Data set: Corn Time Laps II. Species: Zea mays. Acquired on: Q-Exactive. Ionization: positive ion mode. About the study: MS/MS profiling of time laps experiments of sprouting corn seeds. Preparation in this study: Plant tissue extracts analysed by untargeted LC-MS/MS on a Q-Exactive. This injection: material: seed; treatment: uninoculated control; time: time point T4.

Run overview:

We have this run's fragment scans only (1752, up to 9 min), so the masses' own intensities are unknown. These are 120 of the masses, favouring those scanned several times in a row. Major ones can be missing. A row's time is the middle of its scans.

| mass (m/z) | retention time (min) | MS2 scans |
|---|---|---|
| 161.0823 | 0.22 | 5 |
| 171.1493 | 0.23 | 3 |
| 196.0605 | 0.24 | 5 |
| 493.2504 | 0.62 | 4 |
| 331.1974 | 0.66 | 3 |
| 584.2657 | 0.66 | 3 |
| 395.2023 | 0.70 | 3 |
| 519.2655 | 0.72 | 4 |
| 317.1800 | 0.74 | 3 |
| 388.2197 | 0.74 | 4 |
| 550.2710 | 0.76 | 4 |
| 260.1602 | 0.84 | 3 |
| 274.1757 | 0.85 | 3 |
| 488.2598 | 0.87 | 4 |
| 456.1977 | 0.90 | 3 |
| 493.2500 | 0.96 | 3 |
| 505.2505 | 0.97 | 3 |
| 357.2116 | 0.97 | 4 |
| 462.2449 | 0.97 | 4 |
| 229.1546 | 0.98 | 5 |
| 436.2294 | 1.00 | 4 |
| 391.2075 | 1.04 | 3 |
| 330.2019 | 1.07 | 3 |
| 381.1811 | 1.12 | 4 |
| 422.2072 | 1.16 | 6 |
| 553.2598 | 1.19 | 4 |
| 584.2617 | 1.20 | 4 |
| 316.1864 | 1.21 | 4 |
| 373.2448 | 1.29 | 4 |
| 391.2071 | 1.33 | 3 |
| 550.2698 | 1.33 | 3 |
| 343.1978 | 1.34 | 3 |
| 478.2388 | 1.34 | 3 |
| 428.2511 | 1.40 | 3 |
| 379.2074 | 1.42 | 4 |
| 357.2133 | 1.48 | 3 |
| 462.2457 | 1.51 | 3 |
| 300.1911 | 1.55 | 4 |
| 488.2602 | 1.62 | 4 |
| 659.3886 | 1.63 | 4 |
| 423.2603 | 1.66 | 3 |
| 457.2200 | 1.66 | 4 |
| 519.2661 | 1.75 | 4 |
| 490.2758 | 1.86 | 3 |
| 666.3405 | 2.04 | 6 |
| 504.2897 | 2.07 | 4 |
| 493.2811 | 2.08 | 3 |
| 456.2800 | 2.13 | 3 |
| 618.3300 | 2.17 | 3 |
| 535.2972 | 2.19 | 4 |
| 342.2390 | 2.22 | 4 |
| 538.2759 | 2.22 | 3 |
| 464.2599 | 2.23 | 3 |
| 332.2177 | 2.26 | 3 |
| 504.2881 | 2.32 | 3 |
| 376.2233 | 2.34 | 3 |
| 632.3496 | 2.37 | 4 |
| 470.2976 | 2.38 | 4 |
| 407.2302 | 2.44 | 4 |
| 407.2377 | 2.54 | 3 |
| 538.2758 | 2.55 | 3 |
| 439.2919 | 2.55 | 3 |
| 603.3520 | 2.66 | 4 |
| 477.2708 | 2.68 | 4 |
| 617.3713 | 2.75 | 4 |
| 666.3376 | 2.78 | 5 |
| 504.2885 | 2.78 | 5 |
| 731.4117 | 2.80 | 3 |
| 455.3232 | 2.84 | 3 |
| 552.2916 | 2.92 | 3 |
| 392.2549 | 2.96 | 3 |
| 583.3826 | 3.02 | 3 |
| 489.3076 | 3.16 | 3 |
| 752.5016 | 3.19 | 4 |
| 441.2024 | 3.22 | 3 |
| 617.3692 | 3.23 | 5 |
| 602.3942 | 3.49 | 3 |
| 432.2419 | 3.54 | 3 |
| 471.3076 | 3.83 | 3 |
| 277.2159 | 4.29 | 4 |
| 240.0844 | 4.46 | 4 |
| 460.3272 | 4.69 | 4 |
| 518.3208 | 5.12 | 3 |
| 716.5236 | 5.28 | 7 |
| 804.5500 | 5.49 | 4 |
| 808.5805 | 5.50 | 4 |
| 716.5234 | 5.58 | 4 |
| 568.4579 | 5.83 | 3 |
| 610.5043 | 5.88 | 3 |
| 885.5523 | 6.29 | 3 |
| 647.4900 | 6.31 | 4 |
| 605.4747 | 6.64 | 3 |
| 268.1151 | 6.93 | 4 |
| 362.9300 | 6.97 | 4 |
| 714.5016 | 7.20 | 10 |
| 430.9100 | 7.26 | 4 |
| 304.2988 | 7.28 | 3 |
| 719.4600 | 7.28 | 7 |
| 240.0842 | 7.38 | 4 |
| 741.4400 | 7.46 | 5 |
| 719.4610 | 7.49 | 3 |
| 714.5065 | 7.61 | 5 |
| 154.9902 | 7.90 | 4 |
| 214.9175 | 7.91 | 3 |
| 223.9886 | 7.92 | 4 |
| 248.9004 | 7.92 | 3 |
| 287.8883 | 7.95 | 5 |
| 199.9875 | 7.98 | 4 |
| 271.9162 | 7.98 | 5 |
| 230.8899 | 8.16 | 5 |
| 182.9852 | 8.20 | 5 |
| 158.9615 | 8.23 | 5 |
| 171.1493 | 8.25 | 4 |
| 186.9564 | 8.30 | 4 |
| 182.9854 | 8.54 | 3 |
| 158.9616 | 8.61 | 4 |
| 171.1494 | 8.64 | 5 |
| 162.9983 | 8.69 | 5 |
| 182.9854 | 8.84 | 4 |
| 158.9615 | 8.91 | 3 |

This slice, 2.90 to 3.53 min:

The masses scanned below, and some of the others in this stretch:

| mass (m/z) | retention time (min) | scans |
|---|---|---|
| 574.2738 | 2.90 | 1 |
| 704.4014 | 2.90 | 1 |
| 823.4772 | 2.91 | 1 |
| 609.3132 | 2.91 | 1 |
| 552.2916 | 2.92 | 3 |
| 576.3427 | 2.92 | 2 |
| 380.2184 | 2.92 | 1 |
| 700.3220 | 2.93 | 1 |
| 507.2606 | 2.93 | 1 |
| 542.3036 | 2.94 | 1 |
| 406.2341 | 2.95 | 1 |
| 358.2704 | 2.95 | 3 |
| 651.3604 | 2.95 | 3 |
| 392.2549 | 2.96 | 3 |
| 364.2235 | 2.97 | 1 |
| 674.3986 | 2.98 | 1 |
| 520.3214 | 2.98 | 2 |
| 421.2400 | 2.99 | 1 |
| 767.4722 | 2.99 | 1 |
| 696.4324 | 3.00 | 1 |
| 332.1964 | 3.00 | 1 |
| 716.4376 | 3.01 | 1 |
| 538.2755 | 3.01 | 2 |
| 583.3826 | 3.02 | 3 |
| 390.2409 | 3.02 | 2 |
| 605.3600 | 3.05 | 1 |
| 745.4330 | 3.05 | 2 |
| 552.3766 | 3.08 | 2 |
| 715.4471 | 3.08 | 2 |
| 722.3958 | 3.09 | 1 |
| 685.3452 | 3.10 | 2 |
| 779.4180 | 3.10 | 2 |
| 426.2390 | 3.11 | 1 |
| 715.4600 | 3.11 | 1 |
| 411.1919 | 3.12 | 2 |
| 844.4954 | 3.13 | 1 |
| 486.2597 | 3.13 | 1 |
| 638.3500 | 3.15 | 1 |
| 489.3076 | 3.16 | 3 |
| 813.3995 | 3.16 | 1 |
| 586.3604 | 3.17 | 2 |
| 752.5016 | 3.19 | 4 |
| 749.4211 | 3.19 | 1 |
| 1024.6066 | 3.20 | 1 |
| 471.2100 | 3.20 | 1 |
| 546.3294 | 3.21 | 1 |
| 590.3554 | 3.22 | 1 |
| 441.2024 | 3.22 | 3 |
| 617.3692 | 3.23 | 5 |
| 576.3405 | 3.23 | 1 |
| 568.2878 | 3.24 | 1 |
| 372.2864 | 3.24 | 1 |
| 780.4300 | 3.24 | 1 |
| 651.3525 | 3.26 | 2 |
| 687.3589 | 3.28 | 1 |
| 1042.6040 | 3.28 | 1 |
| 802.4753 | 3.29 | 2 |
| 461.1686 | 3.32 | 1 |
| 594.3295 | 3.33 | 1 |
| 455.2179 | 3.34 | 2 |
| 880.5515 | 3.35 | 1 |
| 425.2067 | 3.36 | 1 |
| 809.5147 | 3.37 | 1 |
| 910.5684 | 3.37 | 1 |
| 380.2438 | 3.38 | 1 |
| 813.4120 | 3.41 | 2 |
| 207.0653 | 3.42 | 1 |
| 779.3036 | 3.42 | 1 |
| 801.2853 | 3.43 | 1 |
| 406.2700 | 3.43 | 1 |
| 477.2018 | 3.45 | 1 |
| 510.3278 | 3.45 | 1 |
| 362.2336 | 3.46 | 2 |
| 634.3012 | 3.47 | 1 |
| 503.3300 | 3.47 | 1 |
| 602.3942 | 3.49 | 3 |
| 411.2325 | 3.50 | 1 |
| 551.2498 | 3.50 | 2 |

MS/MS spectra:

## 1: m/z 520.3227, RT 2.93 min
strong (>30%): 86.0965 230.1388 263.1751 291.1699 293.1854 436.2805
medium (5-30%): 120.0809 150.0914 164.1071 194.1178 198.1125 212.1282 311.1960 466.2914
Tentative composition C24H46N3O9+. This ion alone may not settle the call.
Peak formulas, by exact mass: 466.2914 C24H40N3O6+ loss of 3 H2O | 436.2805 C23H38N3O5+ | 311.1960 C16H27N2O4+ | 263.1751 C15H23N2O2+ | 230.1388 C11H20NO4+ | 212.1282 C11H18NO3+ | 198.1125 C10H16NO3+ | 194.1178 C11H16NO2+ | 164.1071 C10H14NO+ | 150.0914 C9H12NO+ | 120.0809 C8H10N+ | 86.0965 C5H12N+

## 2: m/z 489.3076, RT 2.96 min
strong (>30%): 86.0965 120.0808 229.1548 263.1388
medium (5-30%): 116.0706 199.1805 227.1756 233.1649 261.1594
Tentative composition C26H41N4O5+.
Peak formulas, by exact mass: 263.1388 C14H19N2O3+ | 261.1594 C15H21N2O2+ | 233.1649 C14H21N2O+ | 229.1548 C11H21N2O3+ | 227.1756 C12H23N2O2+ | 199.1805 C11H23N2O+ | 120.0808 C8H10N+ | 116.0706 C5H10NO2+ | 86.0965 C5H12N+

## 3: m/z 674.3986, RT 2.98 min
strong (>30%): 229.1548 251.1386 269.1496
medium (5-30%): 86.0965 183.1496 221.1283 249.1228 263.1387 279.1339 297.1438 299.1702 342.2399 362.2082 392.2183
By mass alone: 86.0965 C5H12N+. Often a marker: 86.0965 (leucine or isoleucine immonium); isomers are possible.

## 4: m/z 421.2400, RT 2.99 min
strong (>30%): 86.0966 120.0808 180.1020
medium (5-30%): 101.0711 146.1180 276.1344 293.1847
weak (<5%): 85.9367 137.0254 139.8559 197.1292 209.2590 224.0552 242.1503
By mass alone: 146.1180 C7H16NO2+, 120.0808 C8H10N+, 101.0711 C4H9N2O+, 86.0966 C5H12N+. Often a marker: 120.0808 (phenylalanine immonium), 86.0966 (leucine or isoleucine immonium); isomers are possible. Formula candidates: C16H33N6O7+, score 0.10.

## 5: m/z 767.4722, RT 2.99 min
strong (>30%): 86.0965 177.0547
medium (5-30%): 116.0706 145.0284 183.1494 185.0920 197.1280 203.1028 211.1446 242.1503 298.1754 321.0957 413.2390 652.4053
By mass alone: 116.0706 C5H10NO2+, 86.0965 C5H12N+. Often a marker: 86.0965 (leucine or isoleucine immonium); isomers are possible.

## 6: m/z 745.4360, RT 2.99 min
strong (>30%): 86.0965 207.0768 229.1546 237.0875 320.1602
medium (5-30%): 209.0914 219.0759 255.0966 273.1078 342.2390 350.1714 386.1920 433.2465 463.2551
By mass alone: 86.0965 C5H12N+. Often a marker: 86.0965 (leucine or isoleucine immonium); isomers are possible.

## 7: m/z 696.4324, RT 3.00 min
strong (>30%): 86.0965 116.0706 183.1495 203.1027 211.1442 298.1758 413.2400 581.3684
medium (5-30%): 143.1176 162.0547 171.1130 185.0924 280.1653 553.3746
By mass alone: 116.0706 C5H10NO2+, 86.0965 C5H12N+. Often a marker: 86.0965 (leucine or isoleucine immonium); isomers are possible.

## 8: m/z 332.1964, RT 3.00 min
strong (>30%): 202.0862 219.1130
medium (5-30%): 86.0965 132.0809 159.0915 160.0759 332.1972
Tentatively COC(=O)C(Cc1c[nH]c2ccccc12)NC(=O)C(N)CC(C)C or a related isomer (C18H25N3O3, [M+H]+).
Peak formulas, by exact mass: 332.1972 C18H26N3O3+ precursor | 219.1130 C12H15N2O2+ loss of C6H11NO | 202.0862 C12H12NO2+ loss of C6H14N2O | 160.0759 C10H10NO+ loss of C8H16N2O2 | 159.0915 C10H11N2+ loss of C8H15NO3 | 132.0809 C9H10N+ | 86.0965 C5H12N+

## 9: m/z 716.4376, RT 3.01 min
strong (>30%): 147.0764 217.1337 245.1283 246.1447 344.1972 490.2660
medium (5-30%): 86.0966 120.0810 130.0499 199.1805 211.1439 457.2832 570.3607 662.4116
Likely formula C36H57N7O8 ([M+H]+, ion C36H58N7O8+). Likely class: Polypeptides.
Peak formulas, by exact mass: 662.4116 C34H56N5O8+ loss of C2H2N2 | 570.3607 C26H48N7O7+ loss of C10H10O | 490.2660 C24H36N5O6+ | 457.2832 C25H37N4O4+ | 344.1972 C19H26N3O3+ | 246.1447 C10H20N3O4+ | 245.1283 C14H17N2O2+ | 217.1337 C13H17N2O+ | 211.1439 C11H19N2O2+ | 199.1805 C11H23N2O+ | 147.0764 C5H11N2O3+ | 130.0499 C5H8NO3+ | 120.0810 C8H10N+ | 86.0966 C5H12N+

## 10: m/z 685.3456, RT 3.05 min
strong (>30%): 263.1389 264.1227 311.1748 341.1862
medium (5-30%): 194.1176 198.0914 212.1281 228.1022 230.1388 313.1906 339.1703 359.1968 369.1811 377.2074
Unknown.

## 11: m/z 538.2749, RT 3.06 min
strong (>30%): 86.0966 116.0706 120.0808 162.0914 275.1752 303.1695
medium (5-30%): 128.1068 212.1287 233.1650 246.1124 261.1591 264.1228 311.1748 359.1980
Likely formula C26H39N3O9 ([M+H]+, ion C26H40N3O9+).
Peak formulas, by exact mass: 359.1980 C20H27N2O4+ loss of C6H13NO5 | 311.1748 C19H23N2O2+ | 303.1695 C17H23N2O3+ | 275.1752 C16H23N2O2+ | 264.1228 C14H18NO4+ | 261.1591 C15H21N2O2+ | 246.1124 C14H16NO3+ | 233.1650 C14H21N2O+ | 212.1287 C11H18NO3+ | 162.0914 C10H12NO+ | 128.1068 C7H14NO+ | 120.0808 C8H10N+ | 116.0706 C5H10NO2+ | 86.0966 C5H12N+
Chance of each structure for C26H39N3O9 [M+H]+: 12% CC(C)CC(NC(=O)C(Cc1ccccc1)NCC(=O)C(O)C(O)C(O)CO)C(=O)N1CCCC1C(=O)O (in silico) | 3% CC(C)CC(NC(=O)C(Cc1ccccc1)NC1OC(CO)C(O)C(O)C1O)C(=O)N1CCCC1C(=O)O (in silico) | 85% none of these

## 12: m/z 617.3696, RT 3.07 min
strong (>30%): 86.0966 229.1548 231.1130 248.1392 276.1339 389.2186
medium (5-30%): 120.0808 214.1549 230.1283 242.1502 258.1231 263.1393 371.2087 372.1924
By mass alone: 120.0808 C8H10N+, 86.0966 C5H12N+. Often a marker: 120.0808 (phenylalanine immonium), 86.0966 (leucine or isoleucine immonium); isomers are possible. Formula candidates: C36H49N4O5+, score 0.15.

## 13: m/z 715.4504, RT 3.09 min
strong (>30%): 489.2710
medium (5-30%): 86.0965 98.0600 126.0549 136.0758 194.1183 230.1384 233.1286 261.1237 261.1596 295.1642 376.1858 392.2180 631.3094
By mass alone: 86.0965 C5H12N+.

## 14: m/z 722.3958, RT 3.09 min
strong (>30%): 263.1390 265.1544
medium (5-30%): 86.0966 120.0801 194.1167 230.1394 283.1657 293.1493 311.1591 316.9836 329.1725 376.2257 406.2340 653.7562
By mass alone: 120.0801 C8H10N+, 86.0966 C5H12N+. Often a marker: 86.0966 (leucine or isoleucine immonium); isomers are possible.

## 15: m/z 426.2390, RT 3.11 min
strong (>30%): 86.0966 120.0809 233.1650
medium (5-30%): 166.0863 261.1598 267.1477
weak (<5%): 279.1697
Likely formula C24H31N3O4 ([M+H]+, ion C24H32N3O4+).
Peak formulas, by exact mass: 279.1697 C15H23N2O3+ loss of C9H9NO | 267.1477 C17H19N2O+ loss of C7H13NO3 | 261.1598 C15H21N2O2+ loss of C9H11NO2 | 233.1650 C14H21N2O+ loss of C10H11NO3 | 166.0863 C9H12NO2+ | 120.0809 C8H10N+ | 86.0966 C5H12N+
Chance of each structure for C24H31N3O4 [M+H]+: 25% Phe-Leu-Phe, CC(C)CC(NC(=O)C(N)Cc1ccccc1)C(=O)NC(Cc1ccccc1)C(=O)O | 14% Leu-Phe-Phe, CC(C)CC(N)C(=O)NC(Cc1ccccc1)C(=O)NC(Cc1ccccc1)C(=O)O | 4% Phe-Phe-Leu, CC(C)CC(NC(=O)C(Cc1ccccc1)NC(=O)C(N)Cc1ccccc1)C(=O)O | 3% Phe-Ile-Phe, CCC(C)C(NC(=O)C(N)Cc1ccccc1)C(=O)NC(Cc1ccccc1)C(=O)O | 54% none of these

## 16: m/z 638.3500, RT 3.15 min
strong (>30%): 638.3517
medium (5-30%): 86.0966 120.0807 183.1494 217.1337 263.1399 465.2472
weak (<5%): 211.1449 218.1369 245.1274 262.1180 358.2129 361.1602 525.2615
By mass alone: 120.0807 C8H10N+, 86.0966 C5H12N+. Often a marker: 120.0807 (phenylalanine immonium), 86.0966 (leucine or isoleucine immonium); isomers are possible.

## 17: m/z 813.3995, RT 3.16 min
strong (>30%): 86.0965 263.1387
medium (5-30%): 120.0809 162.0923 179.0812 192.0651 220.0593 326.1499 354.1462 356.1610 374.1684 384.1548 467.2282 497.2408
By mass alone: 120.0809 C8H10N+, 86.0965 C5H12N+. Often a marker: 120.0809 (phenylalanine immonium), 86.0965 (leucine or isoleucine immonium); isomers are possible.

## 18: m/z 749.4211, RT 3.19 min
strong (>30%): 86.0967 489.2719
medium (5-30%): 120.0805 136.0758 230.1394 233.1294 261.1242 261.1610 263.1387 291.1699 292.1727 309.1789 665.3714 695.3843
By mass alone: 120.0805 C8H10N+, 86.0967 C5H12N+. Often a marker: 120.0805 (phenylalanine immonium), 86.0967 (leucine or isoleucine immonium); isomers are possible.

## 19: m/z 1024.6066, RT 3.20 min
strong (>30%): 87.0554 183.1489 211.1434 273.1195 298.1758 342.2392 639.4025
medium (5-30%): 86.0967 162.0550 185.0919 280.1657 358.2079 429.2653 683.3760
By mass alone: 87.0554 C3H7N2O+, 86.0967 C5H12N+. Often a marker: 86.0967 (leucine or isoleucine immonium); isomers are possible.

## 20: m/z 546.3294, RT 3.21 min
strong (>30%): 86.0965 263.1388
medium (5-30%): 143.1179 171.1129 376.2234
Likely formula C28H43N5O6 ([M+H]+, ion C28H44N5O6+).
Peak formulas, by exact mass: 376.2234 C20H30N3O4+ loss of C8H14N2O2 | 263.1388 C14H19N2O3+ | 171.1129 C8H15N2O2+ | 143.1179 C7H15N2O+ | 86.0965 C5H12N+

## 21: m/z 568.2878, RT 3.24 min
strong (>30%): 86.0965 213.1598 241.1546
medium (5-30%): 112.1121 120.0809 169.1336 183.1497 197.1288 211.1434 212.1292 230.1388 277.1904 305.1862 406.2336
By mass alone: 120.0809 C8H10N+, 112.1121 C7H14N+, 86.0965 C5H12N+.

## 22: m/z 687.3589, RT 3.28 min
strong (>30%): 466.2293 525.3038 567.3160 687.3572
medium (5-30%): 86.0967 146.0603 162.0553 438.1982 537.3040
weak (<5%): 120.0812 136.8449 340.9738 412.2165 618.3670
By mass alone: 120.0812 C8H10N+, 86.0967 C5H12N+. Often a marker: 86.0967 (leucine or isoleucine immonium); isomers are possible.

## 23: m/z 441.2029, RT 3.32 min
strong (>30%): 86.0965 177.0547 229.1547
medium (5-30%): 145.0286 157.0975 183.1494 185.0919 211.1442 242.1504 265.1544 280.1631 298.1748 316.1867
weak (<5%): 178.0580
Likely Diferuloyl putrescine, COc1cc(C=CC(=O)NCCCCNC(=O)C=Cc2ccc(O)c(OC)c2)ccc1O or a close isomer (C24H28N2O6, [M+H]+). Likely class: Cinnamic acids and derivatives.
Peak formulas, by exact mass: 265.1544 C14H21N2O3+ loss of C10H8O3 | 229.1547 C11H21N2O3+ | 211.1442 C11H19N2O2+ | 185.0919 C8H13N2O3+ | 183.1494 C10H19N2O+ | 177.0547 C10H9O3+ | 157.0975 C7H13N2O2+ | 145.0286 C9H5O2+ | 86.0965 C5H12N+
Chance of each structure for C24H28N2O6 [M+H]+: 43% Diferuloyl putrescine, COc1cc(C=CC(=O)NCCCCNC(=O)C=Cc2ccc(O)c(OC)c2)ccc1O | 57% none of these

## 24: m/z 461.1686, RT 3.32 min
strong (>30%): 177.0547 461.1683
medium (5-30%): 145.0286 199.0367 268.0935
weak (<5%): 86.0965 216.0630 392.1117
Likely formula C24H26N2O6 ([M+Na]+, ion C24H26N2NaO6+).
Peak formulas, by exact mass: 461.1683 C24H26N2NaO6+ precursor | 268.0935 C14H15NNaO3+ loss of C10H11NO3 | 216.0630 C10H11NNaO3+ | 199.0367 C10H8NaO3+ | 177.0547 C10H9O3+ | 145.0286 C9H5O2+
Chance of each structure for C24H26N2O6 [M+Na]+: 10% COc1cc(C=CC(=O)NCC=CCNC(=O)C=Cc2ccc(O)c(OC)c2)ccc1O (in silico) | 5% COc1cc(C=CC(=O)NC2CCC2NC(=O)C=Cc2ccc(O)c(OC)c2)ccc1O (in silico) | 4% COc1ccc(C=CC(=O)NC2CC(NC(=O)C=Cc3ccc(OC)c(O)c3)C2)cc1O | 3% COc1cc(C=CC(=O)N2CCN(C(=O)C=Cc3ccc(O)c(OC)c3)CC2)ccc1O | 78% none of these

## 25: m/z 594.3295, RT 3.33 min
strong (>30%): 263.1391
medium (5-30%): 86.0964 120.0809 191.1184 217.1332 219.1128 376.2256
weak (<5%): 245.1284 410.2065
Likely formula C32H43N5O6 ([M+H]+, ion C32H44N5O6+).
Peak formulas, by exact mass: 263.1391 C14H19N2O3+ | 219.1128 C12H15N2O2+ | 217.1332 C13H17N2O+ | 191.1184 C11H15N2O+ | 120.0809 C8H10N+ | 86.0964 C5H12N+

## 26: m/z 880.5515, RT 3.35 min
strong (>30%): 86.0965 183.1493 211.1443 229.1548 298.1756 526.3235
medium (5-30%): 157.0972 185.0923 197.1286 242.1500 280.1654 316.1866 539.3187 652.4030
Tentative composition C42H74N9O11+.
Peak formulas, by exact mass: 298.1756 C14H24N3O4+ | 280.1654 C14H22N3O3+ | 242.1500 C11H20N3O3+ | 229.1548 C11H21N2O3+ | 211.1443 C11H19N2O2+ | 197.1286 C10H17N2O2+ | 185.0923 C8H13N2O3+ | 183.1493 C10H19N2O+ | 157.0972 C7H13N2O2+ | 86.0965 C5H12N+

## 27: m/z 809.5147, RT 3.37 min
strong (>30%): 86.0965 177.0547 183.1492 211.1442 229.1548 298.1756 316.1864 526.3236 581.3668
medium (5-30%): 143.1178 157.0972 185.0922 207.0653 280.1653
Tentative composition C39H69N8O10+.
Peak formulas, by exact mass: 526.3236 C25H44N5O7+ | 298.1756 C14H24N3O4+ | 280.1653 C14H22N3O3+ | 229.1548 C11H21N2O3+ | 211.1442 C11H19N2O2+ | 207.0653 C11H11O4+ | 185.0922 C8H13N2O3+ | 183.1492 C10H19N2O+ | 177.0547 C10H9O3+ | 157.0972 C7H13N2O2+ | 143.1178 C7H15N2O+ | 86.0965 C5H12N+

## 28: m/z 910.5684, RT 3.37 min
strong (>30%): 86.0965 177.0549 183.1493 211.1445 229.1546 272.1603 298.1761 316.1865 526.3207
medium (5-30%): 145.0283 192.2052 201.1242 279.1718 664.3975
By mass alone: 86.0965 C5H12N+. Often a marker: 86.0965 (leucine or isoleucine immonium); isomers are possible.

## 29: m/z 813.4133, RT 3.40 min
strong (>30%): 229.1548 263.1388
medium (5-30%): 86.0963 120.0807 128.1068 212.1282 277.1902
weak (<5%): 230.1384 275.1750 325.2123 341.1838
By mass alone: 120.0807 C8H10N+, 86.0963 C5H12N+. Often a marker: 86.0963 (leucine or isoleucine immonium); isomers are possible.

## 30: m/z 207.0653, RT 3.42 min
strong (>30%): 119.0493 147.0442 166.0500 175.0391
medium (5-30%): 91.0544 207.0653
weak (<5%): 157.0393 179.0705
Likely Sinapic acid, COc1cc(C=CC(=O)O)cc(OC)c1O (C11H12O5, [M+H-H2O]+). Likely class: Cinnamic acids and derivatives.
Peak formulas, by exact mass: 207.0653 C11H11O4+ precursor | 175.0391 C10H7O3+ loss of CH4O | 147.0442 C9H7O2+ coumaroyl acylium | 119.0493 C8H7O+ loss of C3H4O3 | 91.0544 C7H7+ benzyl/tropylium
Chance of each structure for C11H12O5 [M+H-H2O]+: 90% Sinapic acid, COc1cc(C=CC(=O)O)cc(OC)c1O | 10% none of these

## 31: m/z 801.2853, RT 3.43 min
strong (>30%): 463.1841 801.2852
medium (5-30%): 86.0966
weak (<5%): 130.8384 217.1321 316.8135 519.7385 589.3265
Likely formula C40H46N2O14 ([M+Na]+, ion C40H46N2NaO14+). This ion alone may not settle the call.
Peak formulas, by exact mass: 801.2852 C40H46N2NaO14+ precursor | 86.0966 C5H12N+

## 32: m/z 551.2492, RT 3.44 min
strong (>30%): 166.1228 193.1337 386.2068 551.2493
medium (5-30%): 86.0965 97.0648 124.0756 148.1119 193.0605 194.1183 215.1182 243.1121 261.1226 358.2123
Tentative composition C29H35N4O7+.
Peak formulas, by exact mass: 551.2493 C29H35N4O7+ precursor | 386.2068 C21H28N3O4+ loss of C8H7NO3 | 358.2123 C20H28N3O3+ loss of C9H7NO4 | 261.1226 C14H17N2O3+ | 243.1121 C14H15N2O2+ | 215.1182 C13H15N2O+ | 194.1183 C11H16NO2+ | 193.1337 C11H17N2O+ | 193.0605 C9H9N2O3+ | 166.1228 C10H16NO+ | 148.1119 C10H14N+ | 124.0756 C7H10NO+ | 97.0648 C6H9O+ | 86.0965 C5H12N+

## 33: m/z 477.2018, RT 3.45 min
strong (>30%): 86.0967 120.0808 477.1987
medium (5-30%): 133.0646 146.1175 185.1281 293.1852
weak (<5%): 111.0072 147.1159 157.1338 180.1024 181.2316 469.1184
By mass alone: 120.0808 C8H10N+, 111.0072 C5H3O3+, 86.0967 C5H12N+. Often a marker: 120.0808 (phenylalanine immonium), 86.0967 (leucine or isoleucine immonium); isomers are possible. Formula candidates: C27H29N2O6+, score 0.28.

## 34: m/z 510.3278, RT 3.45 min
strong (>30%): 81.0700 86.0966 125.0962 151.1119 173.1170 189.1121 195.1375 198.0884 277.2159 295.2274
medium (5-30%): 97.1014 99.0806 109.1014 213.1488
By mass alone: 109.1014 C8H13+, 97.1014 C7H13+, 86.0966 C5H12N+, 81.0700 C6H9+. Often a marker: 86.0966 (leucine or isoleucine immonium); isomers are possible. Formula candidates: C24H48NO10+, score 0.39.

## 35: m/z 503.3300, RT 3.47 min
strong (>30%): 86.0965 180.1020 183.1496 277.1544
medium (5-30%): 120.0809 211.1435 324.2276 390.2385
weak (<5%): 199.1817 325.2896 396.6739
By mass alone: 120.0809 C8H10N+, 86.0965 C5H12N+. Often a marker: 86.0965 (leucine or isoleucine immonium); isomers are possible. Formula candidates: C29H47N2O3S+, score 0.18.

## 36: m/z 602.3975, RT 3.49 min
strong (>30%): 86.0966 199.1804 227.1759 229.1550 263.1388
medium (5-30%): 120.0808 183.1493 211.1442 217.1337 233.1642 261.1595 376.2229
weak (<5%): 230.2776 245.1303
By mass alone: 120.0808 C8H10N+, 86.0966 C5H12N+. Often a marker: 120.0808 (phenylalanine immonium), 86.0966 (leucine or isoleucine immonium); isomers are possible.

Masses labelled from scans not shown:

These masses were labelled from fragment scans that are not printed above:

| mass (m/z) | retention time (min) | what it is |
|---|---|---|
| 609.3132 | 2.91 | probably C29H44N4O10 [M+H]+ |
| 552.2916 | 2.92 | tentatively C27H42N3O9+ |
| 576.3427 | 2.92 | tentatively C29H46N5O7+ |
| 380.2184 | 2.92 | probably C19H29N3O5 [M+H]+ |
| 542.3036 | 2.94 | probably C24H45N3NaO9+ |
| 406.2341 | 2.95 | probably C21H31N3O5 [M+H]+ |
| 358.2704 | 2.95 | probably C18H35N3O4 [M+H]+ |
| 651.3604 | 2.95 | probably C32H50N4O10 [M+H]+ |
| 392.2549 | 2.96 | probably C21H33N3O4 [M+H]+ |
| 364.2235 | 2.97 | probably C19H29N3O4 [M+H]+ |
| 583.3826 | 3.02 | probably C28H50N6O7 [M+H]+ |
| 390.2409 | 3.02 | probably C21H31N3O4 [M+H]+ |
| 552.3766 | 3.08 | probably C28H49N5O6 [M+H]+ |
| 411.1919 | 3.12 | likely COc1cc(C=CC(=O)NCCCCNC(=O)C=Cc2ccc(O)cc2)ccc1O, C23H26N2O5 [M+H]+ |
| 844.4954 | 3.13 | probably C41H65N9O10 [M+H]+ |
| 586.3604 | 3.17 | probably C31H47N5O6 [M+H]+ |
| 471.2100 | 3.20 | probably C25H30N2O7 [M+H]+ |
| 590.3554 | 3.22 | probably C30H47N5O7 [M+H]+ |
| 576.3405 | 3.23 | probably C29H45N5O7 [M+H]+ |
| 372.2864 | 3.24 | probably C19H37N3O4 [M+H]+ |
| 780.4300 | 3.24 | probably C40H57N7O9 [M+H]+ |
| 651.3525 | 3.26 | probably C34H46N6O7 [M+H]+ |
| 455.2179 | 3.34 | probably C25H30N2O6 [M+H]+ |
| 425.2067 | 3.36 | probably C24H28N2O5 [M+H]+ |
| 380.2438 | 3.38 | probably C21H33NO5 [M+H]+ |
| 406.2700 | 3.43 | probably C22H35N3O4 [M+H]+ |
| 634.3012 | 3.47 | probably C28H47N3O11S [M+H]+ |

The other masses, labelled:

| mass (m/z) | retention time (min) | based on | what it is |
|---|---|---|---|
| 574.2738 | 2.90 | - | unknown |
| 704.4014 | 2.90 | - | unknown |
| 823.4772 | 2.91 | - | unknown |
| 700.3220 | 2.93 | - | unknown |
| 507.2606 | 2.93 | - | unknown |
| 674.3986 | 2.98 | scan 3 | unknown |
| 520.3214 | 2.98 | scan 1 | tentatively C24H46N3O9+ |
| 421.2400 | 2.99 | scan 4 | unknown |
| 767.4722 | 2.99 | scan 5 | unknown |
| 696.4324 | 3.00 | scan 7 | unknown |
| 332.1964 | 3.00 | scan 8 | tentatively COC(=O)C(Cc1c[nH]c2ccccc12)NC(=O)C(N)CC(C)C or an isomer, C18H25N3O3 [M+H]+ |
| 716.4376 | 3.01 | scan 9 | probably C36H57N7O8 [M+H]+ |
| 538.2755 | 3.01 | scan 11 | probably C26H39N3O9 [M+H]+ |
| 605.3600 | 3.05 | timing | probably [M+Na]+ of the molecule that gives 583.3826 (C28H50N6O7) |
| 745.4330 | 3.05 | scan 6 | unknown |
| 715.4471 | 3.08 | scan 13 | unknown |
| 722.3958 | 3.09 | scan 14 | unknown |
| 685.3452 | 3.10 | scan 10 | unknown |
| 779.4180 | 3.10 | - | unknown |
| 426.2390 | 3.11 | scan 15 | probably C24H31N3O4 [M+H]+ |
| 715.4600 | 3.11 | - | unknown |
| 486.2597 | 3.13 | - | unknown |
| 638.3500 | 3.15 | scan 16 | unknown |
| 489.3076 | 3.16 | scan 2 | tentatively C26H41N4O5+ |
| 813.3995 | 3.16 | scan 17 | unknown |
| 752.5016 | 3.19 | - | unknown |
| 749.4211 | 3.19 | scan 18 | unknown |
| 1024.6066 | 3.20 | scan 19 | unknown |
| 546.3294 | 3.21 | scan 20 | probably C28H43N5O6 [M+H]+ |
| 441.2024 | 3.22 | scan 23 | likely Diferuloyl putrescine or an isomer, C24H28N2O6 [M+H]+ |
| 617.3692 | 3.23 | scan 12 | unknown |
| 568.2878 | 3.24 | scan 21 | unknown |
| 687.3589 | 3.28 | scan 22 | unknown |
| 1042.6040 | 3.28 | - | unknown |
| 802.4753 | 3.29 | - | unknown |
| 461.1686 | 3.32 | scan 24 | probably C24H26N2O6 [M+Na]+ |
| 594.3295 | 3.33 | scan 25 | probably C32H43N5O6 [M+H]+ |
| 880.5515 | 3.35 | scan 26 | tentatively C42H74N9O11+ |
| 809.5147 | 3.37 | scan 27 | tentatively C39H69N8O10+ |
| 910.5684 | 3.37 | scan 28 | unknown |
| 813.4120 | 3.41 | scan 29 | unknown |
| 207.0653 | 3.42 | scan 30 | likely Sinapic acid, C11H12O5 [M+H-H2O]+ |
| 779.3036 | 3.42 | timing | probably [M+H]+ of the molecule that gives 801.2853 (C40H46N2O14) |
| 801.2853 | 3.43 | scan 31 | probably C40H46N2O14 [M+Na]+ |
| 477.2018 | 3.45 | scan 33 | unknown |
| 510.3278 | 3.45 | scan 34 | unknown |
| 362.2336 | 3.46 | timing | probably [M+H-H2O]+ of the molecule that gives 380.2438 (C21H33NO5) |
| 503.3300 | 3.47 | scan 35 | unknown |
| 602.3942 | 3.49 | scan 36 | unknown |
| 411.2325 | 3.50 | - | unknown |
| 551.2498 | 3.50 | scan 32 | tentatively C29H35N4O7+ |

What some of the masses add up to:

- At 3.02 min, 2 masses probably come from one molecule, C28H50N6O7: 583.3826 [M+H]+ and 605.3600 [M+Na]+.
- At 3.38 min, 2 masses probably come from one molecule, C21H33NO5: 380.2438 [M+H]+ and 362.2336 [M+H-H2O]+.
- At 3.43 min, 2 masses probably come from one molecule, C40H46N2O14: 801.2853 [M+Na]+ and 779.3036 [M+H]+.